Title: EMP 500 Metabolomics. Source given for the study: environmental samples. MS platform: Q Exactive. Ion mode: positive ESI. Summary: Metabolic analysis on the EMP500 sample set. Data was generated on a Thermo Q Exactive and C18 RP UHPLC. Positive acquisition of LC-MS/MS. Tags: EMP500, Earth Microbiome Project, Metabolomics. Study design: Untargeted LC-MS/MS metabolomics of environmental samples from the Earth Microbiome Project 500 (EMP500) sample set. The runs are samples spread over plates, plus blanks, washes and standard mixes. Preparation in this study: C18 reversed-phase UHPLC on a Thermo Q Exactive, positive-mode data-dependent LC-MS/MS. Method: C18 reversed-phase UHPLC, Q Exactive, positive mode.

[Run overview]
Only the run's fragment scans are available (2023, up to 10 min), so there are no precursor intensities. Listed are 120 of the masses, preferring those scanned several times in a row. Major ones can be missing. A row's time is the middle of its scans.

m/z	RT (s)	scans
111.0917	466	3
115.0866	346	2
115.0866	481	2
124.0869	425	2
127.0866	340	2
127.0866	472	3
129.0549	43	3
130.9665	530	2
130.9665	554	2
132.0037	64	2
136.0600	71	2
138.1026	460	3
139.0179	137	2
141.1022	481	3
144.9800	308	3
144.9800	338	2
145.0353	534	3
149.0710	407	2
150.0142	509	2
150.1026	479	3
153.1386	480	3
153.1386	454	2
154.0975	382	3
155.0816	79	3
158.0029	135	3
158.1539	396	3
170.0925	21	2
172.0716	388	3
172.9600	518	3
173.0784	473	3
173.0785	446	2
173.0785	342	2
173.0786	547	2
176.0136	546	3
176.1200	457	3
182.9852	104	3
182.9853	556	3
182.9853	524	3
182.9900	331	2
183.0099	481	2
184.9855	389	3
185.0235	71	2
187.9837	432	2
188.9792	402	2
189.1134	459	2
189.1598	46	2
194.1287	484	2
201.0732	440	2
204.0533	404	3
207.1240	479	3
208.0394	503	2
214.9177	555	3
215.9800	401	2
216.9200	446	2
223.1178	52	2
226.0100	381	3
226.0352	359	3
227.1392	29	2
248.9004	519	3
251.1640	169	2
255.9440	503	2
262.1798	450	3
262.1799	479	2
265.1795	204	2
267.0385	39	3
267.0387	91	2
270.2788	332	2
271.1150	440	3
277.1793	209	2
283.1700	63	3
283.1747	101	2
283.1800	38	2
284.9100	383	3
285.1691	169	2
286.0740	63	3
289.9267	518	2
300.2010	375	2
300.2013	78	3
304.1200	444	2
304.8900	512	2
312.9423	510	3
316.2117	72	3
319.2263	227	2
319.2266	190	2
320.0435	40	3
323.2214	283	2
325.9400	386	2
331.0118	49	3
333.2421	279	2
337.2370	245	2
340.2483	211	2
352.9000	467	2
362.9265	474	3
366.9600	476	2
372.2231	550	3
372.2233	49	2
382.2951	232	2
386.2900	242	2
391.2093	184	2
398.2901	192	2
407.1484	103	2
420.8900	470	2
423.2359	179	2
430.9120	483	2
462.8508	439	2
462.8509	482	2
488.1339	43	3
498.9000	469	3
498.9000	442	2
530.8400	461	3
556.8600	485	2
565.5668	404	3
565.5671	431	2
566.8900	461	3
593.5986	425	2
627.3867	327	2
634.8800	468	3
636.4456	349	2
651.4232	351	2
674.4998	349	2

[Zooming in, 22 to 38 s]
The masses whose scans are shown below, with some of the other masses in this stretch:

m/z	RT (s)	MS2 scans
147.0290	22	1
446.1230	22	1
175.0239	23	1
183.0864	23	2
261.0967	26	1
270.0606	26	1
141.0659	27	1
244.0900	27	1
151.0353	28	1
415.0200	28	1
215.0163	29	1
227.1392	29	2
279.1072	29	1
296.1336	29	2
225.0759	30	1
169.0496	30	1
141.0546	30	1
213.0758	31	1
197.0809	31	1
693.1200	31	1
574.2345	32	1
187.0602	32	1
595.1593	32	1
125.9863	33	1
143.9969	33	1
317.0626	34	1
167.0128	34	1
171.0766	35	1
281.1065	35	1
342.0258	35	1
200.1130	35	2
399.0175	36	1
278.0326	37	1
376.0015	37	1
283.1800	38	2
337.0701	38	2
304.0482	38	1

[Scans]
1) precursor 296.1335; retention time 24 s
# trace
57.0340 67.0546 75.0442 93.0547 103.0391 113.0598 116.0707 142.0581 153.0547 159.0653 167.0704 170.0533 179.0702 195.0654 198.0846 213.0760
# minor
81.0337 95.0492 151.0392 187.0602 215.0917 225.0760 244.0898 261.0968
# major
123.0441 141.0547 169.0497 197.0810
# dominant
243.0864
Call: Tentatively the lipid MG 8:2;O4 (C11H18O8, [M+NH4]+).
Peaks:
81.0337: C5H5O+
95.0492: C6H7O+
123.0441: C7H7O2+
141.0547: C7H9O3+
151.0392: C8H7O3+
169.0497: C8H9O4+
187.0602: C8H11O5+
197.0810: C10H13O4+
215.0917: C10H15O5+
225.0760: C11H13O5+
243.0864: C11H15O6+ (2 H2O + NH3 lost)
261.0968: C11H17O7+ (H2O + NH3 lost)

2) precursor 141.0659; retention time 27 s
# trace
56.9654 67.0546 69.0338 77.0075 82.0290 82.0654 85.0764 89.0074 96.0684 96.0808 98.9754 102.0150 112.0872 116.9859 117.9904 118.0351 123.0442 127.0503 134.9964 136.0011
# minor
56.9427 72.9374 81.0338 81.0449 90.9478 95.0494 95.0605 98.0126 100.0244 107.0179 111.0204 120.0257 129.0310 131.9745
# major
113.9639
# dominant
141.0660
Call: Ion C6H9N2O2+, likely [M+H]+ of C6H8N2O2; structure open.

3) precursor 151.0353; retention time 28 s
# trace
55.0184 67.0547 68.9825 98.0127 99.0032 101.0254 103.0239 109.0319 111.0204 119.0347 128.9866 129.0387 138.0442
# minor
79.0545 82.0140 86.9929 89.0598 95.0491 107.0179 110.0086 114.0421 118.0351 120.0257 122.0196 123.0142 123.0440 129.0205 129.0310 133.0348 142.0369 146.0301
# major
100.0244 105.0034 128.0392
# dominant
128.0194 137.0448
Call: Fragments with one fitting formula: 79.0545 C6H7+.

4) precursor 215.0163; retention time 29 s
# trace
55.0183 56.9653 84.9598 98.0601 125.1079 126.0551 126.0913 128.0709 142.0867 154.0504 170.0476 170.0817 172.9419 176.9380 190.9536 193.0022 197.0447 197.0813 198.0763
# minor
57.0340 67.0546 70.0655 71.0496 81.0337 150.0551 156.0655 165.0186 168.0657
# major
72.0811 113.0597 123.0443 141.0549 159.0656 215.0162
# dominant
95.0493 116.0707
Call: Fragments with one fitting formula: 57.0340 C3H5O+.

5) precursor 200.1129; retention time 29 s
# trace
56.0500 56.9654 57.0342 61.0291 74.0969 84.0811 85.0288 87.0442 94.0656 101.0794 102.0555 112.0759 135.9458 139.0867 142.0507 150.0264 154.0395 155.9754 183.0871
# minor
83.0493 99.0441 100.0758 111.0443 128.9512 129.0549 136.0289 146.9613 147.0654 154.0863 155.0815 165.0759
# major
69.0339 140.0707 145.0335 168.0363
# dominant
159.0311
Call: The ion is C6H18NO6+. A better scan would help confirm this. Much of the strong signal is not assigned to this ion.

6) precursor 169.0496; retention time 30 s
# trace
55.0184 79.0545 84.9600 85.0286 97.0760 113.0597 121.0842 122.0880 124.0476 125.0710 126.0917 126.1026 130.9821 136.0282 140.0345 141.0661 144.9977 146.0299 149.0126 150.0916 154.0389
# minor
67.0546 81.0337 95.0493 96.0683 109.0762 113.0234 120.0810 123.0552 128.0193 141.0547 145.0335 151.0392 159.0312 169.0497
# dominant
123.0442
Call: Ion C8H9O4+, likely [M+H]+ of C8H8O4; structure open.
Peaks:
55.0184: C3H3O+ (C5H6O3 lost)
67.0546: C5H7+ (C3H2O4 lost)
81.0337: C5H5O+ (C3H4O3 lost)
95.0493: C6H7O+ (C2H2O3 lost)
113.0234: C5H5O3+ (C3H4O lost)
123.0442: C7H7O2+ (CH2O2 lost)
141.0547: C7H9O3+ (CO lost)
151.0392: C8H7O3+ (H2O lost)
169.0497: C8H9O4+ (precursor)

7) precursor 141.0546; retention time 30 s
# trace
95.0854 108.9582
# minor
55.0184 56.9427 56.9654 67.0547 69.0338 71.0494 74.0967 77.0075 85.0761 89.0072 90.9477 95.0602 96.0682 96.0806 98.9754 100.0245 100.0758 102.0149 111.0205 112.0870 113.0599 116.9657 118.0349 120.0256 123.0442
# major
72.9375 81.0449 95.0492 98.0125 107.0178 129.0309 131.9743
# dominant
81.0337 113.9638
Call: Ion C7H9O3+, likely [M+H]+ of C7H8O3; structure open. Much of the strong signal is not assigned to this ion.

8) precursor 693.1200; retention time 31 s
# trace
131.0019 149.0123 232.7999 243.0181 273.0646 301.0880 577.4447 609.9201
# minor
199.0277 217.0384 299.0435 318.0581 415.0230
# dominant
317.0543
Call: Tentative formulas, best first: C28H31NaO17P+, score 0.18.

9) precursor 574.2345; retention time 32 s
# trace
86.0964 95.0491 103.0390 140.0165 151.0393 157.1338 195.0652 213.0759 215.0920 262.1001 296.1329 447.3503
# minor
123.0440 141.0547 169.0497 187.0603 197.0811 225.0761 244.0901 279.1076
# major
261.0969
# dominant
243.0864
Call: Elutes with scan 1, and together they fit one molecule, C11H18O8, as [M+NH4]+ there and [2M+NH4]+ here. That would make the ion C22H40NO16+.
Peaks:
123.0440: C7H7O2+
141.0547: C7H9O3+
151.0393: C8H7O3+
169.0497: C8H9O4+
187.0603: C8H11O5+
197.0811: C10H13O4+
225.0761: C11H13O5+
243.0864: C11H15O6+
261.0969: C11H17O7+
279.1076: C11H19O8+

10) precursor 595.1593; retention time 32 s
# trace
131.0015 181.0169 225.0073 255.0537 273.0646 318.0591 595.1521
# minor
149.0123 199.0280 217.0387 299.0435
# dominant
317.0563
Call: Appears at about the same time as scan 1, and together they fit one molecule, C11H18O8, as [M+NH4]+ there and [2M+K]+ here. So this ion is probably C22H36KO16+.
Peaks:
317.0563: C18H14KO3+

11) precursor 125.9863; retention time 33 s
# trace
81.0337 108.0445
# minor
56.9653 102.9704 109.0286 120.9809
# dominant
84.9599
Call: Probably not a sample metabolite as such: calcium adduct ion, CaC3H4NO2+.

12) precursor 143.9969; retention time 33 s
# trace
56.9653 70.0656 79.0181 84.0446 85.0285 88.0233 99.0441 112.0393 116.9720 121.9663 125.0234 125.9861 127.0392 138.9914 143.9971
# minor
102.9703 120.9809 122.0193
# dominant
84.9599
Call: Reads as inorganic or metal-containing ion.

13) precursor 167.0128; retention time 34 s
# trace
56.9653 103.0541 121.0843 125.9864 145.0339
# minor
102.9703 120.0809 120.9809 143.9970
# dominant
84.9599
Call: Probably not a sample metabolite as such: calcium adduct ion, CaC5H7N2O2+.

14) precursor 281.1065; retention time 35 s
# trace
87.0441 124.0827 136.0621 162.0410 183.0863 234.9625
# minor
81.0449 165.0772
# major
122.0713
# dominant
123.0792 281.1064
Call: [M+H]+ of C12H16N4O2S; best candidate, uncertain: Cc1ncc(Cn2c(C)c(CCO)sc2=O)c(N)n1.
Candidates for C12H16N4O2S [M+H]+, with the chance of each:
66% Cc1ncc(Cn2c(C)c(CCO)sc2=O)c(N)n1
34% none of these
Peaks:
81.0449: C4H5N2+
87.0441: C4H7O2+ (C8H10N4S lost)
122.0713: C6H8N3+ (C6H9NO2S lost)
123.0792: C6H9N3+•
165.0772: C7H9N4O+ (C5H8OS lost)
281.1064: C12H17N4O2S+ (precursor)

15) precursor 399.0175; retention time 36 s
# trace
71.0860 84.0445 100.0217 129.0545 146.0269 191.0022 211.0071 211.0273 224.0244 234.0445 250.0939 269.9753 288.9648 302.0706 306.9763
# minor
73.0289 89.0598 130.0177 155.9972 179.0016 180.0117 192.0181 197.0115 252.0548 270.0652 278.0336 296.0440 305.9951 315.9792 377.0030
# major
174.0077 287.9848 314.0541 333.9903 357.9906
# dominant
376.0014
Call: Fragments with one fitting formula: 89.0598 C4H9O2+, 73.0289 C3H5O2+.

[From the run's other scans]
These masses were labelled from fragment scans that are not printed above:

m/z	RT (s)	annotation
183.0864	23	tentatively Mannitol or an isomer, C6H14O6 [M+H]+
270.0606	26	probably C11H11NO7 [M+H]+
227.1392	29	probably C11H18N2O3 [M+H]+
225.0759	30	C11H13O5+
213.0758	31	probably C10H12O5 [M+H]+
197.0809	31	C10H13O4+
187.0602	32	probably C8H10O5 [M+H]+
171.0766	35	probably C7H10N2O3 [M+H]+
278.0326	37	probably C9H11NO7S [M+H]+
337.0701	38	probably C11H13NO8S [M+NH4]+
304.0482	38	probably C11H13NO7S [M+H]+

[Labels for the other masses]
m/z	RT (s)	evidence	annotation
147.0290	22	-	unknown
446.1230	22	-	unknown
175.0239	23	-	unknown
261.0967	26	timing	probably [M+H-H2O]+ of the molecule that gives 296.1336 (tentatively MG 8:2;O4)
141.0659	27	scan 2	probably C6H8N2O2 [M+H]+
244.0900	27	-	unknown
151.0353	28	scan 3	unknown
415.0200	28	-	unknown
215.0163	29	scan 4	unknown
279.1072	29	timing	probably [M+H]+ of the molecule that gives 296.1336 (tentatively MG 8:2;O4)
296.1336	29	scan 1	tentatively MG 8:2;O4, C11H18O8 [M+NH4]+
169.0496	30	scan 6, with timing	probably [M+H-H2O]+ of the molecule that gives 187.0602 (C8H10O5)
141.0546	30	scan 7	probably C7H8O3 [M+H]+ (the spectrum may be mixed)
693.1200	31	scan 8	unknown
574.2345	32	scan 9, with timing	probably [2M+NH4]+ of the molecule that gives 296.1336 (tentatively MG 8:2;O4)
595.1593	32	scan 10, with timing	probably [2M+K]+ of the molecule that gives 296.1336 (tentatively MG 8:2;O4)
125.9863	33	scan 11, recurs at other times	probably a calcium adduct ion (perhaps background, or a peak's tail)
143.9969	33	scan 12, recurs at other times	probably an inorganic or metal-containing ion (perhaps background, or a peak's tail)
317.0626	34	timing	probably [M+K]+ of the molecule that gives 296.1336 (tentatively MG 8:2;O4)
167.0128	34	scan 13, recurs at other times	probably a calcium adduct ion (perhaps background, or a peak's tail)
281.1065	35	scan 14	tentatively Cc1ncc(Cn2c(C)c(CCO)sc2=O)c(N)n1, C12H16N4O2S [M+H]+
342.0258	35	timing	probably [M+Na]+ of the molecule that gives 337.0701 (C11H13NO8S)
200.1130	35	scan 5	probably C6H18NO6+ (the spectrum may be mixed)
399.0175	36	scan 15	unknown
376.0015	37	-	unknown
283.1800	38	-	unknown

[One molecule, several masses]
- At 29 s, 6 masses probably come from one molecule, tentatively MG 8:2;O4 (C11H18O8): 296.1336 [M+NH4]+, 279.1072 [M+H]+, 317.0626 [M+K]+, 261.0967 [M+H-H2O]+, 574.2345 [2M+NH4]+ and 595.1593 [2M+K]+.
- At 32 s, 2 masses probably come from one molecule, C8H10O5: 187.0602 [M+H]+ and 169.0496 [M+H-H2O]+.
- At 38 s, 2 masses probably come from one molecule, C11H13NO8S: 337.0701 [M+NH4]+ and 342.0258 [M+Na]+.